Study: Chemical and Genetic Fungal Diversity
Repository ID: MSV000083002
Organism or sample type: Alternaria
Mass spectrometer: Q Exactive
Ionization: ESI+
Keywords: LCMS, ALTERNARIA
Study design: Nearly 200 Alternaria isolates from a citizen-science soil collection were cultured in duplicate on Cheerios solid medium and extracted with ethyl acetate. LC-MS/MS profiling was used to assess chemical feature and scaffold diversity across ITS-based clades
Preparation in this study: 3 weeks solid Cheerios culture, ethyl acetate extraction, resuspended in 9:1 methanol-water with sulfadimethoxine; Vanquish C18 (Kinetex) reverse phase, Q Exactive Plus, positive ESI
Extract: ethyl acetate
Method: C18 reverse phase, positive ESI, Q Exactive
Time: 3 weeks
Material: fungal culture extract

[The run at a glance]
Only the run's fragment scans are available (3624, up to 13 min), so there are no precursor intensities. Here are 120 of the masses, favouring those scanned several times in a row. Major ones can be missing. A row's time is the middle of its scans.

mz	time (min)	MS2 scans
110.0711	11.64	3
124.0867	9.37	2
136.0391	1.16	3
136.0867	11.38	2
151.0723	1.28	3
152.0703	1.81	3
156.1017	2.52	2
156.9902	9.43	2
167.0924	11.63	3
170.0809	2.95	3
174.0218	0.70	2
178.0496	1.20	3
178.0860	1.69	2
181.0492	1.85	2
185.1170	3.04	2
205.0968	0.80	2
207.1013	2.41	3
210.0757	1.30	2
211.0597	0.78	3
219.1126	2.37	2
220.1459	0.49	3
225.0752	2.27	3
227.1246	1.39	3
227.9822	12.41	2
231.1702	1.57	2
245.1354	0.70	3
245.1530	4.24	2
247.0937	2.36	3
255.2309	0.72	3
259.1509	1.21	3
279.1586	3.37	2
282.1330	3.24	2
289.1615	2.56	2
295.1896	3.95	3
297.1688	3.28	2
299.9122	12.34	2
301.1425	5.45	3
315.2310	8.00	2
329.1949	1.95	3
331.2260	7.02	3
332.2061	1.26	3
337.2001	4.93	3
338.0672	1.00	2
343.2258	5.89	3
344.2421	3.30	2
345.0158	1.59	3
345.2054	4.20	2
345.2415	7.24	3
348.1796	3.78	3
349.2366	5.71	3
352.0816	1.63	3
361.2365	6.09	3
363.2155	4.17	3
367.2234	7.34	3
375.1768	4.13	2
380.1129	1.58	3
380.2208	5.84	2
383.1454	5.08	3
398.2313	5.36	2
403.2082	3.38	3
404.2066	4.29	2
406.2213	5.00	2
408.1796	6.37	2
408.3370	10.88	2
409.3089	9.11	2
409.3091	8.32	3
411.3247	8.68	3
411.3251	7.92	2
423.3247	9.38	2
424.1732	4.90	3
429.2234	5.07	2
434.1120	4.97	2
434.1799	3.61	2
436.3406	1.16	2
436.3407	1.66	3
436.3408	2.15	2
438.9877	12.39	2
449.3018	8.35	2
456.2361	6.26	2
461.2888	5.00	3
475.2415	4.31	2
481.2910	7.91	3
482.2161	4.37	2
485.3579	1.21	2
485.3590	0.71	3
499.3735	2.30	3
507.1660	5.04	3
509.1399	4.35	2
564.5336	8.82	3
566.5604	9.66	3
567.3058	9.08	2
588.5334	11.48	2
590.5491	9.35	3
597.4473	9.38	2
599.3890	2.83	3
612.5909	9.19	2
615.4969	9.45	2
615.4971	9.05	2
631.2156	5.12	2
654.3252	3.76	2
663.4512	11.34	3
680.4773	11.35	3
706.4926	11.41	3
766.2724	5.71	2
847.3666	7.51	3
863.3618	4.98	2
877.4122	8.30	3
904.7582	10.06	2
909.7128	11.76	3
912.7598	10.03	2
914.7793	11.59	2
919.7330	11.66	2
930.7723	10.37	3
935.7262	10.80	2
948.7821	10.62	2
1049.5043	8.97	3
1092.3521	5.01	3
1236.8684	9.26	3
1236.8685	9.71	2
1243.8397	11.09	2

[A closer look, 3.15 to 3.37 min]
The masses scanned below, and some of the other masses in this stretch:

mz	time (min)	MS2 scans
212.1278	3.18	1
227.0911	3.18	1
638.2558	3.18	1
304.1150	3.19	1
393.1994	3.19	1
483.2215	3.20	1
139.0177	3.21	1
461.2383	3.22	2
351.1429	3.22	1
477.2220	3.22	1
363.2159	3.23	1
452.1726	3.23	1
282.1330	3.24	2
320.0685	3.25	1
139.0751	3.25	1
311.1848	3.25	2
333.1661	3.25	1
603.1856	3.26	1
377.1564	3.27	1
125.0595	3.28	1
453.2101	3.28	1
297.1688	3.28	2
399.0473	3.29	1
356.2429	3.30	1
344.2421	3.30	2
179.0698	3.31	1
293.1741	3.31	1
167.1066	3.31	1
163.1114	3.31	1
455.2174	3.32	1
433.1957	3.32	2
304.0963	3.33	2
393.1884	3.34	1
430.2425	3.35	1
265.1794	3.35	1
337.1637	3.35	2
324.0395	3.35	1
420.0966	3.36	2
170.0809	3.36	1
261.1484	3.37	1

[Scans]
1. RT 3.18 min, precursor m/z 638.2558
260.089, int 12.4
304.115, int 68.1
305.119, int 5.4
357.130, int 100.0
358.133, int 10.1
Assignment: Ion formula probably C32H41NNaO11+. Estimated probability 0.52.
Peaks: 260.089 C12H15NNaO4+; 304.115 C14H19NNaO5+; 357.130 C18H22NaO6+

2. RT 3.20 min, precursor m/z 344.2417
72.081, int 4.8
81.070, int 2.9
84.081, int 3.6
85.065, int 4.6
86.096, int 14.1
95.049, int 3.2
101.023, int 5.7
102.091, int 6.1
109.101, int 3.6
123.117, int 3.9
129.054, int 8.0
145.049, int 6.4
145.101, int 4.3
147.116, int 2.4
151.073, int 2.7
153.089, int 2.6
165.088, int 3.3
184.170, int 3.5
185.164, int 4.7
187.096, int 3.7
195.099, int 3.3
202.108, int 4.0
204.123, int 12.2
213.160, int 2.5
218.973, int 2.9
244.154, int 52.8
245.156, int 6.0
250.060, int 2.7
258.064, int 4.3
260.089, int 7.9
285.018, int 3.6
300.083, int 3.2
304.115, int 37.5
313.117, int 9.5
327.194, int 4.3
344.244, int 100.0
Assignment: Ion C18H34NO5+, likely [M+H]+ of C18H33NO5; structure open. A better scan would help confirm this. Estimated probability 0.78.
Peaks: 72.081 C4H10N+; 81.070 C6H9+; 84.081 C5H10N+; 85.065 C5H9O+; 86.096 C5H12N+; 95.049 C6H7O+; 101.023 C4H5O3+; 102.091 C5H12NO+; 109.101 C8H13+; 123.117 C9H15+; 129.054 C6H9O3+; 145.049 C6H9O4+; 145.101 C11H13+; 147.116 C11H15+; 184.170 C11H22NO+; 187.096 C9H15O4+; 202.108 C9H16NO4+; 204.123 C9H18NO4+; 244.154 C12H22NO4+; 344.244 precursor

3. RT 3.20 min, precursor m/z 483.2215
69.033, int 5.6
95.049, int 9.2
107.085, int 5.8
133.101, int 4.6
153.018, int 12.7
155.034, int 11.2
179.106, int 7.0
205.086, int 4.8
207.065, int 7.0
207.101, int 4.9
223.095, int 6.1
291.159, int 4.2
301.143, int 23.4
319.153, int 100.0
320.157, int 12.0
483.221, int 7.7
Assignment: Ion formula probably C24H35O10+. Estimated probability 0.65.
Peaks: 69.033 C4H5O+; 95.049 C6H7O+; 107.085 C8H11+; 133.101 C10H13+; 153.018 C7H5O4+; 155.034 C7H7O4+; 179.106 C11H15O2+; 205.086 C12H13O3+; 207.065 C11H11O4+; 207.101 C12H15O3+; 223.095 C12H15O4+; 291.159 C17H23O4+; 301.143 C18H21O4+; 319.153 C18H23O5+; 483.221 precursor

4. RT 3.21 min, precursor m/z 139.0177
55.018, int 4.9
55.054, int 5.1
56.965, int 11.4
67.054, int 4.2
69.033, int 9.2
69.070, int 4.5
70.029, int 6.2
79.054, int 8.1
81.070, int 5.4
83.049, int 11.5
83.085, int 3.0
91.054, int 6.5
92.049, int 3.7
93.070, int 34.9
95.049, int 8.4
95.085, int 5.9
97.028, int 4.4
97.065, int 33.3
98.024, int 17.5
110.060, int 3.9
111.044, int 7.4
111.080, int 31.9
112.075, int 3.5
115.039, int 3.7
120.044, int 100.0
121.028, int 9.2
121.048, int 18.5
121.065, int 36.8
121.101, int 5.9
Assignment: By mass alone: 55.054 C4H7+. No confident formula. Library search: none.

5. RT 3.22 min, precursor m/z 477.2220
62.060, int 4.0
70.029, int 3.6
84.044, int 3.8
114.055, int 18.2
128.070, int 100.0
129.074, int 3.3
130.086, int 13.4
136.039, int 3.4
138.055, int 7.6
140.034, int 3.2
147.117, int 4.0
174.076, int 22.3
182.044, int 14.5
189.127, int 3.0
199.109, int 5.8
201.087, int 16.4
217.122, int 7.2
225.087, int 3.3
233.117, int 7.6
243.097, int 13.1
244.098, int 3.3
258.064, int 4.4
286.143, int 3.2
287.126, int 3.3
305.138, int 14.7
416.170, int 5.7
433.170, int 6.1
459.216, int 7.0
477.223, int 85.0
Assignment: Ion formula probably C24H33N2O8+. Estimated probability 0.65.
Peaks: 62.060 C2H8NO+; 114.055 C5H8NO2+; 128.070 C6H10NO2+; 130.086 C6H12NO2+; 138.055 C7H8NO2+; 174.076 C7H12NO4+; 182.044 C8H8NO4+; 201.087 C8H13N2O4+; 217.122 C14H17O2+; 233.117 C14H17O3+; 243.097 C10H15N2O5+; 305.138 C17H21O5+; 416.170 C22H26NO7+ (C2H7NO lost); 477.223 precursor

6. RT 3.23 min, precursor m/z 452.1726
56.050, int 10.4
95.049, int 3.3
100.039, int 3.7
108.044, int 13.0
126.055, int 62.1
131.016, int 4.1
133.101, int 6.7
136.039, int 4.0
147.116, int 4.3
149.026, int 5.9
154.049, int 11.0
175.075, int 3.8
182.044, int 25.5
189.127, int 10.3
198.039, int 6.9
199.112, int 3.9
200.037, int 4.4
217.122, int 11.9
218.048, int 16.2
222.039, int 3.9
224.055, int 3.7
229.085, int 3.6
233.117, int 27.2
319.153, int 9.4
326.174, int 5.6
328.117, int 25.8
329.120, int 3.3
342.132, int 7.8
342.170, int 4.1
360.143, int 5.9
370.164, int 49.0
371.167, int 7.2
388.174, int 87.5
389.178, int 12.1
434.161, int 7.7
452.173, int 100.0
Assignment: Candidate ion formulas, none certain: C22H30NO7S+ 0.88. If right, neutral C22H29NO7S, [M+H]+. Under C22H30NO7S+: assigned ions: 434.161 C22H28NO6S+, 388.174 C21H26NO6+, 370.164 C21H24NO5+, 360.143 C19H22NO6+, 342.170 C20H24NO4+, 342.132 C19H20NO5+, 328.117 C18H18NO5+, 326.174 C20H24NO3+, 319.153 C18H23O5+, 233.117 C14H17O3+, 229.085 C14H13O3+, 224.055 C10H10NO5+, 222.039 C10H8NO5+, 218.048 C8H12NO4S+, 217.122 C14H17O2+, 200.037 C8H10NO3S+, 199.112 C14H15O+, 198.039 C8H8NO5+, 189.127 C13H17O+, 182.044 C8H8NO4+, 175.075 C11H11O2+, 154.049 C7H8NO3+, 149.026 C5H9O3S+, 147.116 C11H15+, 136.039 C7H6NO2+, 133.101 C10H13+, 131.016 C5H7O2S+, 126.055 C6H8NO2+, 108.044 C6H6NO+, 100.039 C4H6NO2+, 56.050 C3H6N+. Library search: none.

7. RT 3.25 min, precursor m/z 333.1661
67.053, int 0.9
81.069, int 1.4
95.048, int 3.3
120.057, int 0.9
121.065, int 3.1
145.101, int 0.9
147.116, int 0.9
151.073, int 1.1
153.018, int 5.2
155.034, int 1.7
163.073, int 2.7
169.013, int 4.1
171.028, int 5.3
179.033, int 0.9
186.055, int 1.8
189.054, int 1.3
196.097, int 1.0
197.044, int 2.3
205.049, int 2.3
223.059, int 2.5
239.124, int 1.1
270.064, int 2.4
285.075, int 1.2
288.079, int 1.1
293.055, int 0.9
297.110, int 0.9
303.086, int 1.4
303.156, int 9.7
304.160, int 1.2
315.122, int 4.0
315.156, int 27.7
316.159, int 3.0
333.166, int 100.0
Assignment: Ion formula probably C17H26NaO5+. Estimated probability 0.84.
Peaks: 121.065 C8H9O+; 153.018 C7H5O4+; 155.034 C7H7O4+; 163.073 C8H12NaO2+; 169.013 C7H5O5+; 171.028 C7H7O5+; 197.044 C9H9O5+; 239.124 C11H20NaO4+ (C6H6O lost); 303.156 C16H24NaO4+ (CH2O lost); 315.156 C17H24NaO4+ (H2O lost); 333.166 precursor

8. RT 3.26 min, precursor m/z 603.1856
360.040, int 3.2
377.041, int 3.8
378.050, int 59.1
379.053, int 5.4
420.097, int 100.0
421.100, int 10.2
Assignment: Candidate ion formulas, none certain: C31H33ClN2NaO7+ 0.13. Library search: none.

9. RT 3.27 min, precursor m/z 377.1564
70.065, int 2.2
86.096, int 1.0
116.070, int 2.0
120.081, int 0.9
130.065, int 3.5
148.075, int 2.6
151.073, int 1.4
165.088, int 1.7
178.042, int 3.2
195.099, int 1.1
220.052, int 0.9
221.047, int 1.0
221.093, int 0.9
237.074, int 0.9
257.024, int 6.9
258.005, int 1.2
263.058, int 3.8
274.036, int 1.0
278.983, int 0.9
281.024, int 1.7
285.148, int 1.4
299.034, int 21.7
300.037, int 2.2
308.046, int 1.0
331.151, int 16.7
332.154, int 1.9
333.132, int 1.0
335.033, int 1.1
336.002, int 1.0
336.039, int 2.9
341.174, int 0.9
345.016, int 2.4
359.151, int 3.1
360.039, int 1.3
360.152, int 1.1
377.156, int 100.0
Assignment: Losses from the precursor: CH2O2 to 331.151. By mass alone: 130.065 C9H8N+, 116.070 C5H10NO2+, 70.065 C4H8N+. No confident formula. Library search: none.

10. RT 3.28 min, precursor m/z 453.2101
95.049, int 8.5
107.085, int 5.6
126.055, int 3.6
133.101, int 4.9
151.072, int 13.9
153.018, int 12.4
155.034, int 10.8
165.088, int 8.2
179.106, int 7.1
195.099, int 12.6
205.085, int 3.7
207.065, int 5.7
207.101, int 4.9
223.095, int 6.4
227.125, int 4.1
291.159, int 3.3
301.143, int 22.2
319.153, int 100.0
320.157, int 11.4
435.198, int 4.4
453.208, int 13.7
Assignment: Ion formula probably C23H33O9+. Estimated probability 0.60.
Peaks: 95.049 C6H7O+; 107.085 C8H11+; 133.101 C10H13+; 153.018 C7H5O4+; 155.034 C7H7O4+; 179.106 C11H15O2+; 207.065 C11H11O4+; 207.101 C12H15O3+; 223.095 C12H15O4+; 301.143 C18H21O4+; 319.153 C18H23O5+; 453.208 precursor

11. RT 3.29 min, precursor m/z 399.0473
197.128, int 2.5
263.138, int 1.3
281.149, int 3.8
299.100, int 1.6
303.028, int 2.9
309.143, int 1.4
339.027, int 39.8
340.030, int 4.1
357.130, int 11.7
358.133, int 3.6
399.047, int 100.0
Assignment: Ion C15H18Cl2N2NaO5+, likely [M+Na]+ of C15H18Cl2N2O5; structure open. Another ion of the same compound would help confirm this. Estimated probability 0.74.
Peaks: 197.128 C10H17N2O2+; 303.028 C12H13Cl2N2O3+ (C3H5NaO2 lost); 339.027 C13H14Cl2N2NaO3+ (C2H4O2 lost); 399.047 precursor

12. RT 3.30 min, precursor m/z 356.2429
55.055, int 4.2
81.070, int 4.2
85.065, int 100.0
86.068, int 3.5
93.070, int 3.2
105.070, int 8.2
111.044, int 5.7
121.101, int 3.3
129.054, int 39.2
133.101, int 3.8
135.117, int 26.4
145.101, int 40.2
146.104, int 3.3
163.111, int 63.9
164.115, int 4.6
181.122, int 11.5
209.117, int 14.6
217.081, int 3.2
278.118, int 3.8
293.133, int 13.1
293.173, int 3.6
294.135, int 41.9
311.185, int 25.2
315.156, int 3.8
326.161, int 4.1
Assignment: Ion formula probably C19H34NO5+. Estimated probability 0.84.
Peaks: 55.055 C4H7+; 81.070 C6H9+; 85.065 C5H9O+; 105.070 C8H9+; 111.044 C6H7O2+; 129.054 C6H9O3+; 135.117 C10H15+; 145.101 C11H13+; 163.111 C11H15O+; 181.122 C11H17O2+; 209.117 C12H17O3+; 311.185 C17H27O5+ (C2H7N lost)

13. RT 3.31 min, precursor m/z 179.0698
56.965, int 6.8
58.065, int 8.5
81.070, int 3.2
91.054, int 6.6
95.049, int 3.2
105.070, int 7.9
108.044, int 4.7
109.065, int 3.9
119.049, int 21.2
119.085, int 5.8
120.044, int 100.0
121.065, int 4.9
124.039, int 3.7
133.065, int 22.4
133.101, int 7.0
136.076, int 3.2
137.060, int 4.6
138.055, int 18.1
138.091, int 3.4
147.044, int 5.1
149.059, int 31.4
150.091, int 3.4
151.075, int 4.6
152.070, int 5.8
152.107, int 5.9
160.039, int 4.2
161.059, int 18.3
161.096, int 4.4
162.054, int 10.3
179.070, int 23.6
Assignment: Ion C10H11O3+, likely [M+H]+ of C10H10O3; structure open.

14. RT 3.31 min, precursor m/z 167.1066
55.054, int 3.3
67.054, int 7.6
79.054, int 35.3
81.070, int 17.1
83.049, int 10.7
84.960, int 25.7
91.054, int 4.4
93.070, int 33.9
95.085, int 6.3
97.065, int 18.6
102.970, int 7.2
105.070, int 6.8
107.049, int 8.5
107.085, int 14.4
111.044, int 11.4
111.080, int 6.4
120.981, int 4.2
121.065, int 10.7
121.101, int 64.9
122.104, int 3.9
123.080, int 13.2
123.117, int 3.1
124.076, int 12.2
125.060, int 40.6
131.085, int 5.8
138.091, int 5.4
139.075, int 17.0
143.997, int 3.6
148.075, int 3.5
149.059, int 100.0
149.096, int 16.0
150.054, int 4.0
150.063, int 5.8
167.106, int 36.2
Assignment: Ion C10H15O2+, likely [M+H]+ of C10H14O2; structure open. Estimated probability 0.77.
Peaks: 67.054 C5H7+; 79.054 C6H7+ (C4H8O2 lost); 81.070 C6H9+ (C4H6O2 lost); 83.049 C5H7O+ (C5H8O lost); 91.054 C7H7+ (C3H8O2 lost); 93.070 C7H9+ (C3H6O2 lost); 95.085 C7H11+ (C3H4O2 lost); 97.065 C6H9O+ (C4H6O lost); 105.070 C8H9+ (C2H6O2 lost); 107.049 C7H7O+ (C3H8O lost); 107.085 C8H11+ (C2H4O2 lost); 111.044 C6H7O2+ (C4H8 lost); 111.080 C7H11O+ (C3H4O lost); 121.065 C8H9O+ (C2H6O lost); 121.101 C9H13+ (CH2O2 lost); 123.080 C8H11O+ (C2H4O lost); 125.060 C7H9O2+ (C3H6 lost); 131.085 C10H11+ (2 H2O lost); 139.075 C8H11O2+ (C2H4 lost); 149.096 C10H13O+ (H2O lost); 167.106 precursor

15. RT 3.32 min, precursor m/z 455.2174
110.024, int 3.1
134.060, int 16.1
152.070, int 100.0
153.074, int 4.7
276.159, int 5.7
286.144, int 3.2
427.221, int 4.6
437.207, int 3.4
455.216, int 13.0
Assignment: Candidate ion formulas, none certain: C25H31N2O6+ 0.66. If right, neutral C25H30N2O6, [M+H]+. Under C25H31N2O6+: assigned product ions: 427.221 C24H31N2O5+, 276.159 C16H22NO3+, 152.070 C8H10NO2+, 134.060 C8H8NO+. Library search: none.

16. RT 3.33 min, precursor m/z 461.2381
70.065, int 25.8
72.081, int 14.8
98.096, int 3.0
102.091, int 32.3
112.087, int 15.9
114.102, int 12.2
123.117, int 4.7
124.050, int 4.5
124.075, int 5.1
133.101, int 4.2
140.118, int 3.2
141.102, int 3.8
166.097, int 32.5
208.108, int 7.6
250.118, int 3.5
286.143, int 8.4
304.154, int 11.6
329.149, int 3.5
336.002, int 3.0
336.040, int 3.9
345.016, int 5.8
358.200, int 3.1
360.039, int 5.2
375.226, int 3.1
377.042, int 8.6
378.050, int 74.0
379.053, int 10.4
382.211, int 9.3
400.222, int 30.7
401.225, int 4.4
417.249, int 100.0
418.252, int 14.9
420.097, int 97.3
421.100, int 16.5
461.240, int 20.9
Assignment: Losses from the precursor: CO2 to 417.249. By mass alone: 166.097 C8H12N3O+, 124.075 C7H10NO+, 114.102 C5H12N3+, 112.087 C5H10N3+, 102.091 C5H12NO+, 72.081 C4H10N+, 70.065 C4H8N+. No confident formula. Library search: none.

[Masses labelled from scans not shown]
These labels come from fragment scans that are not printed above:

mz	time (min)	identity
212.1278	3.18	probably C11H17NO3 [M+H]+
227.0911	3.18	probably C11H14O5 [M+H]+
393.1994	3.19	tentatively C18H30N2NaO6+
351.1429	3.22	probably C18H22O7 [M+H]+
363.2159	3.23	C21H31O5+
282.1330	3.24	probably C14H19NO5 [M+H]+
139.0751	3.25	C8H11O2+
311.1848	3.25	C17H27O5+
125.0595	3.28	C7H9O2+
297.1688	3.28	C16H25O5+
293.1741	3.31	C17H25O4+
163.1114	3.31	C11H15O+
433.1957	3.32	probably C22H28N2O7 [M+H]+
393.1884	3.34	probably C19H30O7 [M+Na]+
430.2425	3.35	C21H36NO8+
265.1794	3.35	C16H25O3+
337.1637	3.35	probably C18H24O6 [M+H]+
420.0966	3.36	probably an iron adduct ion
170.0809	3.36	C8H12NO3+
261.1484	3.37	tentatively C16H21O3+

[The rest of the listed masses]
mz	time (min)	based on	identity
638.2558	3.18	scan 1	tentatively C32H41NNaO11+
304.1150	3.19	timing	probably [M+Na]+ of the molecule that gives 282.1330 (C14H19NO5)
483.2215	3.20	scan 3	tentatively C24H35O10+
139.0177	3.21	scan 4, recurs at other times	no label (perhaps background, or a peak's tail)
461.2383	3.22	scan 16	no label
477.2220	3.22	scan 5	tentatively C24H33N2O8+
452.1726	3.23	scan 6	no label
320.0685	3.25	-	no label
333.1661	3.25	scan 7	tentatively C17H26NaO5+
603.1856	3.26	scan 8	no label
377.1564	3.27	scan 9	no label
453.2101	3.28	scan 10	tentatively C23H33O9+
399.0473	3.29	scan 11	probably C15H18Cl2N2O5 [M+Na]+
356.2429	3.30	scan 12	tentatively C19H34NO5+
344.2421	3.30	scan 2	probably C18H33NO5 [M+H]+
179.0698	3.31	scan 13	probably C10H10O3 [M+H]+
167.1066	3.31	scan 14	probably C10H14O2 [M+H]+
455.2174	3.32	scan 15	no label
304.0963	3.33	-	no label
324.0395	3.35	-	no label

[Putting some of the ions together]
- At 3.24 min, 2 masses probably come from one molecule, C14H19NO5: 282.1330 [M+H]+ and 304.1150 [M+Na]+.